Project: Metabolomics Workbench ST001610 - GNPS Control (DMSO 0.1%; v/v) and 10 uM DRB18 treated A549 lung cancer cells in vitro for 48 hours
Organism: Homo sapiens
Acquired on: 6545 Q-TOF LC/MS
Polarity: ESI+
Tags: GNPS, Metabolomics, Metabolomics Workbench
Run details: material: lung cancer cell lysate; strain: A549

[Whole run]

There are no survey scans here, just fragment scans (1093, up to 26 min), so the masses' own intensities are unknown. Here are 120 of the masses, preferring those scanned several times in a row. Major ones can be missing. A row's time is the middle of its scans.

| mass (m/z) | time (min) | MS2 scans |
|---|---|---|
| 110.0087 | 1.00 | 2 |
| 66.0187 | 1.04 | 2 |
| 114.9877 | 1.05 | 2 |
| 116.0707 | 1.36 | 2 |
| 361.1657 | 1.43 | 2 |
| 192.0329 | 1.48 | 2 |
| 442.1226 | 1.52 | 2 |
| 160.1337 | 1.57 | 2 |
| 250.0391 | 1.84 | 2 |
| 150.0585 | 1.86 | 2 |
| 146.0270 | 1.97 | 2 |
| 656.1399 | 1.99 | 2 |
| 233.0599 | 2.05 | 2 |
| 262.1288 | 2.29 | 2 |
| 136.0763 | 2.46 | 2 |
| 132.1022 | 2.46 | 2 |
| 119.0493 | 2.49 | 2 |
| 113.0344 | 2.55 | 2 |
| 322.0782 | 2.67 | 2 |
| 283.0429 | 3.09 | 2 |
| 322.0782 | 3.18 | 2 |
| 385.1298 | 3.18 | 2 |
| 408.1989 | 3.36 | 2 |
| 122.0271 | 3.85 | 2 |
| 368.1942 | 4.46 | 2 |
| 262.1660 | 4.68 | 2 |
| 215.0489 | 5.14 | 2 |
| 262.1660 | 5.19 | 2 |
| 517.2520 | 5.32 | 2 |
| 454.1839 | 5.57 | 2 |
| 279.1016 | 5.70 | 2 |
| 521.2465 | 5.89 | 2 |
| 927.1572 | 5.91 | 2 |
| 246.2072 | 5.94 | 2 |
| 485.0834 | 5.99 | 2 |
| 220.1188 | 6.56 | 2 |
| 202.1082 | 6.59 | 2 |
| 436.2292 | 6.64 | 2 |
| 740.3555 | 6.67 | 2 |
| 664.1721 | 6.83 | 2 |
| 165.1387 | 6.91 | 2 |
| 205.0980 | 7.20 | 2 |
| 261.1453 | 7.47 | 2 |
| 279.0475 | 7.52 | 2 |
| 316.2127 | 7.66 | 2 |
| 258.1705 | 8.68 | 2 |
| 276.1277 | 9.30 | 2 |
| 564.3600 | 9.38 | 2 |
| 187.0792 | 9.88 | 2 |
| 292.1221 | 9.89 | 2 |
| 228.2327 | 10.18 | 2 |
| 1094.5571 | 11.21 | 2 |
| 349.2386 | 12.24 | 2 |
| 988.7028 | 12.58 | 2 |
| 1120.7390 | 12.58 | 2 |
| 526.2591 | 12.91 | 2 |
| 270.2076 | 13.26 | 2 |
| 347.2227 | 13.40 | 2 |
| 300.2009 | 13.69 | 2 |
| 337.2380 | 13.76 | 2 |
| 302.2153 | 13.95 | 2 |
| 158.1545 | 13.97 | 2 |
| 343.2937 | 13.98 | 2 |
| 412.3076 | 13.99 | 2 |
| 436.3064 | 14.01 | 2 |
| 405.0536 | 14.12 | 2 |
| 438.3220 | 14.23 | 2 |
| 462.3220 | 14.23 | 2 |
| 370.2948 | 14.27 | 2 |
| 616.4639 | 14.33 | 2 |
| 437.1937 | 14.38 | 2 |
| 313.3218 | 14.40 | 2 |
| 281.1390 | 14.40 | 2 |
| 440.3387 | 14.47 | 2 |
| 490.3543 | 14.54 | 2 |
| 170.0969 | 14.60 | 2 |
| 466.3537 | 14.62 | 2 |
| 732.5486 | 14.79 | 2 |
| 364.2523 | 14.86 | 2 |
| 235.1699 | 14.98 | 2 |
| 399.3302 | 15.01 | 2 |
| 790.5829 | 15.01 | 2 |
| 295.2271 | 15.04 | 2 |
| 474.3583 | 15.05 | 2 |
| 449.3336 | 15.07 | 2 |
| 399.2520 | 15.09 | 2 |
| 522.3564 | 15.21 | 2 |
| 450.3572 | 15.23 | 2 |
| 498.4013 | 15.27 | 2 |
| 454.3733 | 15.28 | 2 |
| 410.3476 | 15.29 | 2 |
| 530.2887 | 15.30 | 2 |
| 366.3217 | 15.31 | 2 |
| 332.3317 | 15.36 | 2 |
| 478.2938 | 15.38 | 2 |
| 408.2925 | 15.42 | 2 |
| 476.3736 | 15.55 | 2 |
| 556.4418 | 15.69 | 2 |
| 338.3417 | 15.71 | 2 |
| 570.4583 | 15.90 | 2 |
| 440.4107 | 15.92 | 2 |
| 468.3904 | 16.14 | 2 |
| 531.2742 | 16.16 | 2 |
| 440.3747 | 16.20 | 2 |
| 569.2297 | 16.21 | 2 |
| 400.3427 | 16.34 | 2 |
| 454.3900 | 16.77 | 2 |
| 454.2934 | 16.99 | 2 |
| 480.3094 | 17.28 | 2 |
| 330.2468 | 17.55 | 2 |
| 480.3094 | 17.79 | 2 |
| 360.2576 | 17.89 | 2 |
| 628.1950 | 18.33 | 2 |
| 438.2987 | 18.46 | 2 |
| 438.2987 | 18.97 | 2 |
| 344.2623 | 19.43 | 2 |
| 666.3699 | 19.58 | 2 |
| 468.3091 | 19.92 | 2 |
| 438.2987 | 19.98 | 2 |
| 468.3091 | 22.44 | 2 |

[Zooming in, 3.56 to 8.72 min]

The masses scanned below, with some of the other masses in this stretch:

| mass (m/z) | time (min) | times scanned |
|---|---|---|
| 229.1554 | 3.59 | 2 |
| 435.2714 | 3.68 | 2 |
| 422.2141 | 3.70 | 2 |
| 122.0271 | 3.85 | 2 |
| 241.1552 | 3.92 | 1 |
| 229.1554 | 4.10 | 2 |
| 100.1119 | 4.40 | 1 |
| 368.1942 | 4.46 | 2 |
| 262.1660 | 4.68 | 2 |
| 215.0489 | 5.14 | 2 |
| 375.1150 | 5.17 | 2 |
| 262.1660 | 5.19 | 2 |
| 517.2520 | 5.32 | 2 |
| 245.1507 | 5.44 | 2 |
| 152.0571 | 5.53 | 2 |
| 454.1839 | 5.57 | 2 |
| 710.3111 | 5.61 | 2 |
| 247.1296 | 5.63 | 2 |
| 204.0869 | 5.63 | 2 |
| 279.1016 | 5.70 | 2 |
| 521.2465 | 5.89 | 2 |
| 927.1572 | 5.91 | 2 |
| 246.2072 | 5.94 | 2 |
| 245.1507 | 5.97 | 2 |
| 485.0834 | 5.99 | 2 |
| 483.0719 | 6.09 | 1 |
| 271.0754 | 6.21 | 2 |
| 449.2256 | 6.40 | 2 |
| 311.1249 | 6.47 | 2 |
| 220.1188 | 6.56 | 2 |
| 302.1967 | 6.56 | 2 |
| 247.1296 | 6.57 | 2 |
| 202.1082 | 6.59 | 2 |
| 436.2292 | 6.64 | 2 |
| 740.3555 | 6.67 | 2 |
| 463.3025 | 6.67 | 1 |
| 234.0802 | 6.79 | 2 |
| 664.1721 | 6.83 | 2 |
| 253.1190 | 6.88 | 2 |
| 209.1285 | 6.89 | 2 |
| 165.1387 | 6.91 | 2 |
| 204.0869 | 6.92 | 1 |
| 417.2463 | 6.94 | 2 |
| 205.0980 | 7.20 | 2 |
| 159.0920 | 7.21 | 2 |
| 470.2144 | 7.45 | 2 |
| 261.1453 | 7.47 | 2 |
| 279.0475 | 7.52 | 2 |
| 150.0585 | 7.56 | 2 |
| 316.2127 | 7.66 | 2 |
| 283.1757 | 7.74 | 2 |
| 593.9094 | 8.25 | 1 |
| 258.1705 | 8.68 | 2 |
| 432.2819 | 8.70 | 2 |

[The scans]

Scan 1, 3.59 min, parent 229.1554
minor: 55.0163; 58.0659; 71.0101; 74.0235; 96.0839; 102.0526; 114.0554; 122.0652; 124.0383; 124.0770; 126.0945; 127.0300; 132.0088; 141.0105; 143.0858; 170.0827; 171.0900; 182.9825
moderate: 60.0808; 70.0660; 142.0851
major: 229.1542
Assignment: Ion formula C11H21N2O3+; adduct and structure open. This scan alone may not settle the call.

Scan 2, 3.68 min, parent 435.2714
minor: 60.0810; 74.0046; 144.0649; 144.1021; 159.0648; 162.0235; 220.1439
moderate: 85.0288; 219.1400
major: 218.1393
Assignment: Ion formula C20H39N2O8+; adduct and structure open. Estimated probability 0.98.
Peak assignments: 85.0288: C4H5O2+; 159.0648: C7H11O4+; 218.1393: C10H20NO4+

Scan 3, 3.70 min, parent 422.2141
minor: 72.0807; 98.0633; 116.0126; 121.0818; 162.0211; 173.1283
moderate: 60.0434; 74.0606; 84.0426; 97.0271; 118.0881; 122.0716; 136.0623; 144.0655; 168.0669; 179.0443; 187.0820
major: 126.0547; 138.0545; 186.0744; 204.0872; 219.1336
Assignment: Ion C17H32N3O9+, likely [M+H]+ of C17H31N3O9; structure open. Estimated probability 0.91.
Candidates for C17H31N3O9 [M+H]+, with the chance of each: CC(=O)NC1C(OC(C)C(N)C(=O)NC(C(=O)O)C(C)C)OC(CO)C(O)C1O (in silico), p=17%; none of these, p=83%
Peak assignments: 60.0434: C2H6NO+; 72.0807: C4H10N+; 74.0606: C3H8NO+; 97.0271: C3H3N3O+•; 122.0716: C6H8N3+; 126.0547: C6H8NO2+; 136.0623: C7H8N2O+•; 138.0545: C7H8NO2+; 144.0655: C6H10NO3+; 173.1283: C8H17N2O2+; 179.0443: C8H7N2O3+; 204.0872: C8H14NO5+; 219.1336: C9H19N2O4+

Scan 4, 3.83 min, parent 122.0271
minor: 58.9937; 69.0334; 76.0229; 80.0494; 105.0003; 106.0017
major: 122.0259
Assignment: Ion formula C3H8NO2S+; adduct and structure open.

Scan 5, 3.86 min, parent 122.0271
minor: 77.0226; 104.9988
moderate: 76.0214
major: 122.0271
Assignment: Ion C3H8NO2S+, likely [M+H]+ of C3H7NO2S; structure open. Estimated probability 0.96.
Candidates for C3H7NO2S [M+H]+, with the chance of each: Cysteine, NC(CS)C(=O)O, p=44%; 2-amino-3-hydroxysulfanylpropanal, NC(C=O)CSO, p=4%; none of these, p=52%
Peak assignments: 76.0214: C2H6NS+ loss of CH2O2; 122.0271: precursor

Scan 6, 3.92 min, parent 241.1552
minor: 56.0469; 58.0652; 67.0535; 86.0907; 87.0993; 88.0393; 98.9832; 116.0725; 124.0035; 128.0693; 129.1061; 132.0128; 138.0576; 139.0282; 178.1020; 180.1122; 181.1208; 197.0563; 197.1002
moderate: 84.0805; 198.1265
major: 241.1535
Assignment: Ion formula probably C12H21N2O3+.

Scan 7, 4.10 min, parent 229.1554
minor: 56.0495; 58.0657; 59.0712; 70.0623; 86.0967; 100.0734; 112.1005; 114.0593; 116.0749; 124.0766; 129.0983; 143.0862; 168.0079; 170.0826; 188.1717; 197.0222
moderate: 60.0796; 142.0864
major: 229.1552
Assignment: Ion formula probably C11H21N2O3+. This spectrum alone may not be enough to confirm it. Estimated probability 0.84.
Candidates for C11H20N2O3 [M]+, with the chance of each: Tmap, CC(C(=O)N1CCCC1C(=O)[O-])[N+](C)(C)C, p=49%; none of these, p=51%
Peak assignments: 56.0495: C3H6N+ loss of C8H15NO3; 58.0657: C3H8N+ loss of C8H13NO3; 86.0967: C5H12N+ loss of C6H9NO3; 142.0864: C7H12NO2+ loss of C4H9NO; 229.1552: precursor

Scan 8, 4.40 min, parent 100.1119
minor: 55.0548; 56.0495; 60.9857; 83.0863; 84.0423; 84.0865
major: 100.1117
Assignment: Ion formula probably C6H14N+. This scan alone may not settle the call.

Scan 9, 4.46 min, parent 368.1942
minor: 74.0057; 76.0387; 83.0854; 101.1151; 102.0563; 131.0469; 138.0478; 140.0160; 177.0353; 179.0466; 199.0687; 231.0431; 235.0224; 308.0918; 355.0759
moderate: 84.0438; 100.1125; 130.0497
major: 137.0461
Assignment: Small ions: 130.0497 C5H8NO3+, 100.1125 C6H14N+, 84.0438 C4H6NO+, 76.0387 C2H6NO2+. Commonly read as 84.0438 (glutamate or glutamine fragment), though other structures fit. No confident formula. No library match.

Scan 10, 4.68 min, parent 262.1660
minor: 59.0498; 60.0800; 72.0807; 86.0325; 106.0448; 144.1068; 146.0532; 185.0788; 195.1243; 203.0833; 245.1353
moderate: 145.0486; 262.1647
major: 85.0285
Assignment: [M+H]+ of CAR 5:0;O, C12H23NO5 (rule-based lipid annotation).
Peak assignments: 60.0800: C3H10N+; 85.0285: C4H5O2+ loss of C8H19NO3; 145.0486: C6H9O4+ loss of C6H15NO; 262.1647: precursor

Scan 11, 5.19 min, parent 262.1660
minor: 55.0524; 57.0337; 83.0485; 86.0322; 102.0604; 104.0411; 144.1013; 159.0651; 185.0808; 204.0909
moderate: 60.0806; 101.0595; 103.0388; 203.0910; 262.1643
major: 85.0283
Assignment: Level 3: CAR 5:0;O | C12H23NO5 | [M+H]+. The places of the oxygens and of any double bond are not determined.
Peak assignments: 57.0337: C3H5O+; 60.0806: C3H10N+; 83.0485: C5H7O+ loss of C7H17NO4; 85.0283: C4H5O2+ loss of C8H19NO3; 101.0595: C5H9O2+ loss of C7H15NO3; 103.0388: C4H7O3+ loss of C8H17NO2; 144.1013: C7H14NO2+ loss of C5H10O3; 159.0651: C7H11O4+ loss of C5H13NO; 203.0910: C9H15O5+ loss of C3H9N; 262.1643: precursor

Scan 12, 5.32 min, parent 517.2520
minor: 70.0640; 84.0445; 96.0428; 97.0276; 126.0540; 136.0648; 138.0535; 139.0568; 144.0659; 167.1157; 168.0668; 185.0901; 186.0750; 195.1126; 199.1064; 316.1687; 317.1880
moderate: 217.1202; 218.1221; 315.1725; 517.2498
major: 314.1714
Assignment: Ion C22H37N4O10+, likely [M+H]+ of C22H36N4O10; structure open. Estimated probability 0.96.
Candidates for C22H36N4O10 [M+H]+, with the chance of each: CC(=O)NC1C(OC(C)C(NC(=O)C2CCCN2C(=O)C2CCCN2)C(=O)O)OC(CO)C(O)C1O (in silico), p=22%; none of these, p=78%
Peak assignments: 97.0276: C5H5O2+; 126.0540: C6H8NO2+; 144.0659: C6H10NO3+; 195.1126: C10H15N2O2+; 217.1202: C12H15N3O+•; 314.1714: C14H24N3O5+; 517.2498: precursor

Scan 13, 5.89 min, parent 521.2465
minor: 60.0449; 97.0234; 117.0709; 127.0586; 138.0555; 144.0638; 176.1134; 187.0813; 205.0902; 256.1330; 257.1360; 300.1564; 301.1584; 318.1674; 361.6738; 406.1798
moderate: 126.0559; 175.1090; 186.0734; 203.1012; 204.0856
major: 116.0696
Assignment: Small ions: 138.0555 C7H8NO2+, 60.0449 C2H6NO+. No confident formula. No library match.

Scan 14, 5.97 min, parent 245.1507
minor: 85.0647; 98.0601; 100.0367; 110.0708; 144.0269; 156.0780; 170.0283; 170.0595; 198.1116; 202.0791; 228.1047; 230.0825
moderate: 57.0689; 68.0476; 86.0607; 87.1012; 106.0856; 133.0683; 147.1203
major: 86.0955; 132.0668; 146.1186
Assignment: Ion C11H21N2O4+, likely [M+H]+ of C11H20N2O4; structure open.

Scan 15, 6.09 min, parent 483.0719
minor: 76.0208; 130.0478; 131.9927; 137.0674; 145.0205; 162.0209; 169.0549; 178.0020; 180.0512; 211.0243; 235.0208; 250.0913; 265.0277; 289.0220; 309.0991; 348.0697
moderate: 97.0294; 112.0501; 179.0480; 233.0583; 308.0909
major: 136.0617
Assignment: Small ions: 136.0617 C5H6N5+, 112.0501 C4H6N3O+. Commonly read as 136.0617 (protonated adenine), though other structures fit. No confident formula. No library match.

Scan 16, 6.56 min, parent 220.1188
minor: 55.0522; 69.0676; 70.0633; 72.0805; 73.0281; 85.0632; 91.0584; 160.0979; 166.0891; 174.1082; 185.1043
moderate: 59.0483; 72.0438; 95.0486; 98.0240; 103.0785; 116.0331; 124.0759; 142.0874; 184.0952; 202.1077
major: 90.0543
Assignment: [M+H]+, C9H17NO5, C(O)(C(=O)NCCC(=O)O)C(C)(C)CO, pantothenic acid [level 2] Stereochemistry is not determined.
Peak assignments: 59.0483: C3H7O+ loss of C6H11NO4; 72.0438: C3H6NO+ loss of C6H12O4; 73.0281: C3H5O2+ loss of C6H13NO3; 90.0543: C3H8NO2+ loss of C6H10O3; 95.0486: C6H7O+; 98.0240: C4H4NO2+; 124.0759: C7H10NO+; 202.1077: C9H16NO4+ loss of H2O

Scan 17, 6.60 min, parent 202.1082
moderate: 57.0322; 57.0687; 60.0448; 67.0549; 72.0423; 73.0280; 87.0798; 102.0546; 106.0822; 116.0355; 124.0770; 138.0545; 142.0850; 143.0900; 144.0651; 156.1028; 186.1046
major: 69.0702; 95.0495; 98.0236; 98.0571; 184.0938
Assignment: Appears at about the same time as scan 16, and together they fit one molecule, C9H17NO5, as [M+H]+ there and [M+H-H2O]+ here. So this ion is probably C9H16NO4+.
Peak assignments: 60.0448: C2H6NO+ loss of C7H10O3; 67.0549: C5H7+ loss of C4H9NO4; 69.0702: C5H9+ loss of C4H7NO4; 73.0280: C3H5O2+ loss of C6H11NO2; 87.0798: C5H11O+ loss of C4H5NO3; 95.0495: C6H7O+ loss of C3H9NO3; 98.0236: C4H4NO2+ loss of C5H12O2; 102.0546: C4H8NO2+ loss of C5H8O2; 138.0545: C7H8NO2+; 144.0651: C6H10NO3+ loss of C3H6O; 156.1028: C8H14NO2+ loss of CH2O2

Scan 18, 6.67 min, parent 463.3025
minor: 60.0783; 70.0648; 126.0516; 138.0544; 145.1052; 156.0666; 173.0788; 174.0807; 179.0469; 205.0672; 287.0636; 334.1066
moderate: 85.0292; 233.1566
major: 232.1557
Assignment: Tentatively the lipid CAR 4:0 (C11H21NO4, [2M+H]+). This ion alone may not settle the call. Estimated probability 0.56.
Peak assignments: 85.0292: C4H5O2+; 232.1557: C14H20N2O+•

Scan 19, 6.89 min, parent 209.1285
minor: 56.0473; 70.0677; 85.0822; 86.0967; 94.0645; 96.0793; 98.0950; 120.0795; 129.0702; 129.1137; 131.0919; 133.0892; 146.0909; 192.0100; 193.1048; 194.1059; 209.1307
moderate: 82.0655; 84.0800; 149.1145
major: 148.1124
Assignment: Ion formula C11H17N2O2+; adduct and structure open. Estimated probability 0.95.
Peak assignments: 82.0655: C5H8N+ loss of C6H9NO2; 84.0800: C5H10N+ loss of C6H7NO2; 94.0645: C6H8N+ loss of C5H9NO2; 148.1124: C10H14N+ loss of CH3NO2; 209.1307: precursor

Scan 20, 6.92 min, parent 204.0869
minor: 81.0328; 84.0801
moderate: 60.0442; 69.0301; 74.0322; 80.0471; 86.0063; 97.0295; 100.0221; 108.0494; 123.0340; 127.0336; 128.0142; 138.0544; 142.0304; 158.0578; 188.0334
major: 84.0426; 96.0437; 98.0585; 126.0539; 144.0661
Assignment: Ion formula probably C8H14NO5+. This spectrum alone may not be enough to confirm it. Estimated probability 0.72.
Candidates, with the chance of each: N-acetylglucosamine, CC(=O)NC1C(O)OC(CO)C(O)C1O as [M+H-H2O]+, p=18%; N-Acetyl-D-Mannosamine, CC(=O)NC(C=O)C(O)C(O)C(O)CO as [M+H-H2O]+, p=7%; CC(=O)NC1C2OCC(O2)C(O)C1O as [M+H]+, p=6%; CC(=O)NC1C(O)C(O)OC(CO)C1O as [M+H-H2O]+, p=3%; none of these, p=66%
Peak assignments: 60.0442: C2H6NO+ loss of C6H8O4; 81.0328: C5H5O+ loss of C3H9NO4; 84.0801: C5H10N+ loss of C3H4O5; 96.0437: C5H6NO+ loss of C3H8O4; 126.0539: C6H8NO2+ loss of C2H6O3; 138.0544: C7H8NO2+; 144.0661: C6H10NO3+ loss of C2H4O2

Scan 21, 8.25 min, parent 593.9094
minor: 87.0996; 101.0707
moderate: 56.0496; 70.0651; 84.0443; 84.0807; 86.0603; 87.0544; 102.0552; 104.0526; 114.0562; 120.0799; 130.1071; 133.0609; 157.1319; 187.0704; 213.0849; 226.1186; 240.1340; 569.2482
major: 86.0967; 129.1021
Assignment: Small ions: 120.0799 C8H10N+, 102.0552 C4H8NO2+, 101.0707 C4H9N2O+, 86.0967 C5H12N+, 86.0603 C4H8NO+, 84.0807 C5H10N+, 84.0443 C4H6NO+, 70.0651 C4H8N+, 56.0496 C3H6N+. Commonly read as 120.0799 (phenylalanine immonium), 86.0967 (leucine or isoleucine immonium), 84.0807 (lysine or pipecolate immonium), though other structures fit. No confident formula. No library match.

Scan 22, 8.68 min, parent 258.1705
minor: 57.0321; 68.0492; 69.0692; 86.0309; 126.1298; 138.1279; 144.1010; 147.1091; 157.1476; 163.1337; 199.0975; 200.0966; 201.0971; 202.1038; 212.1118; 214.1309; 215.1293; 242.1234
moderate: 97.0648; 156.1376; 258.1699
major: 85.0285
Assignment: Level 3: CAR 6:1 | C13H23NO4 | [M+H]+.
Peak assignments: 69.0692: C5H9+ loss of C8H15NO4; 85.0285: C4H5O2+ loss of C9H19NO2; 97.0648: C6H9O+ loss of C7H15NO3; 138.1279: C9H16N+ loss of C4H8O4; 156.1376: C9H18NO+ loss of C4H6O3; 163.1337: C8H19O3+ loss of C5H5NO; 258.1699: precursor

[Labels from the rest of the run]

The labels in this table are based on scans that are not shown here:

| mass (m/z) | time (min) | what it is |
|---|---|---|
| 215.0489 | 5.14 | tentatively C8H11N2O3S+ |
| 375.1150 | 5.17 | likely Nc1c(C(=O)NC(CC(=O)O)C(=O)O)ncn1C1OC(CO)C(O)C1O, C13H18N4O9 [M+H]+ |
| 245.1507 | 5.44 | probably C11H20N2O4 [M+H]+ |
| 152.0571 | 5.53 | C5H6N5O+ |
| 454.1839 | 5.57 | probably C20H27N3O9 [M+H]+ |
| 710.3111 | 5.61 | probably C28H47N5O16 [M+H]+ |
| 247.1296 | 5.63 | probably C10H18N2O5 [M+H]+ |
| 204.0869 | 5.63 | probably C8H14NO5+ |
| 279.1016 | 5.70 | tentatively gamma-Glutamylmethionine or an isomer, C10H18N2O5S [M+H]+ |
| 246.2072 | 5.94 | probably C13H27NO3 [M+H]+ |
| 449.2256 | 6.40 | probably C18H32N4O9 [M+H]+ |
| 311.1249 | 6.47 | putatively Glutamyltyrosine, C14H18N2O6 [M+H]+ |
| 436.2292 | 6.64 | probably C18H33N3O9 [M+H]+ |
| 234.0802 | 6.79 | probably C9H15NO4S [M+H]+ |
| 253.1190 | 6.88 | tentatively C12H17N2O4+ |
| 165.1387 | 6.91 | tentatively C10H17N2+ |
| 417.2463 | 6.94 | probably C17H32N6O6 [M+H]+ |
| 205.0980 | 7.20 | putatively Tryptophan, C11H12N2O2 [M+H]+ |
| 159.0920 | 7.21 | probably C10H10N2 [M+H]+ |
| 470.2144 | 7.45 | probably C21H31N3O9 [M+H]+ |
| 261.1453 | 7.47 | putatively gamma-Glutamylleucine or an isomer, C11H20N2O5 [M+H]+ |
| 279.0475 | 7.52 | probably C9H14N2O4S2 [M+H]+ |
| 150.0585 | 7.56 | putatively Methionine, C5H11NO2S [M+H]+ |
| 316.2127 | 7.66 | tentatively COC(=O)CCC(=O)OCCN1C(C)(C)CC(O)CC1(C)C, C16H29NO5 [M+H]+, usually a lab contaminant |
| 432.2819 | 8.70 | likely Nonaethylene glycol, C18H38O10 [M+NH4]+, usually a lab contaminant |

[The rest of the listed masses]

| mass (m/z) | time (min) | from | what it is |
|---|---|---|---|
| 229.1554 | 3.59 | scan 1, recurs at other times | probably C11H21N2O3+ (perhaps background, or a peak's tail) |
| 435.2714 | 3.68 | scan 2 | C20H39N2O8+ |
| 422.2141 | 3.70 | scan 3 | probably C17H31N3O9 [M+H]+ |
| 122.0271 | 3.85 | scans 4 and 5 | probably C3H7NO2S [M+H]+ |
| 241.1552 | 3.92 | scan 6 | tentatively C12H21N2O3+ |
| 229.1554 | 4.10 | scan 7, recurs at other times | tentatively C11H21N2O3+ (perhaps background, or a peak's tail) |
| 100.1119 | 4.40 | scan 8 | tentatively C6H14N+ |
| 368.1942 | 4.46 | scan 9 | unknown |
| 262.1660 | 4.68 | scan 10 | CAR 5:0;O, C12H23NO5 [M+H]+ |
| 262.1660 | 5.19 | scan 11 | CAR 5:0;O, C12H23NO5 [M+H]+ |
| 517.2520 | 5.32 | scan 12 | probably C22H36N4O10 [M+H]+ |
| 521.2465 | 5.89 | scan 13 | unknown |
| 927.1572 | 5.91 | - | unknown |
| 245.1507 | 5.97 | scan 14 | probably C11H20N2O4 [M+H]+ |
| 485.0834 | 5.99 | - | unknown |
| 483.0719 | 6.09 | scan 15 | unknown |
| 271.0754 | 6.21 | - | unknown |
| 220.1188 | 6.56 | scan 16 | putatively pantothenic acid, C9H17NO5 [M+H]+ |
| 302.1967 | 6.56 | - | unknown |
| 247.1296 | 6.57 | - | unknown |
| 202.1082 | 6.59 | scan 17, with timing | probably [M+H-H2O]+ of the molecule that gives 220.1188 (putatively pantothenic acid) |
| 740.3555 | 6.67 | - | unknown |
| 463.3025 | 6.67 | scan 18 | tentatively CAR 4:0, C11H21NO4 [2M+H]+ |
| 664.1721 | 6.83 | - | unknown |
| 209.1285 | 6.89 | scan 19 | C11H17N2O2+ |
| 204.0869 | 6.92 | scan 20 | tentatively C8H14NO5+ |
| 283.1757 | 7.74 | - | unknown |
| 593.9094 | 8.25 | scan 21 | unknown |
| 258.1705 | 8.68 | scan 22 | CAR 6:1, C13H23NO4 [M+H]+ |

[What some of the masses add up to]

- At 6.56 min, 2 masses probably come from one molecule, putatively pantothenic acid (C9H17NO5): 220.1188 [M+H]+ and 202.1082 [M+H-H2O]+.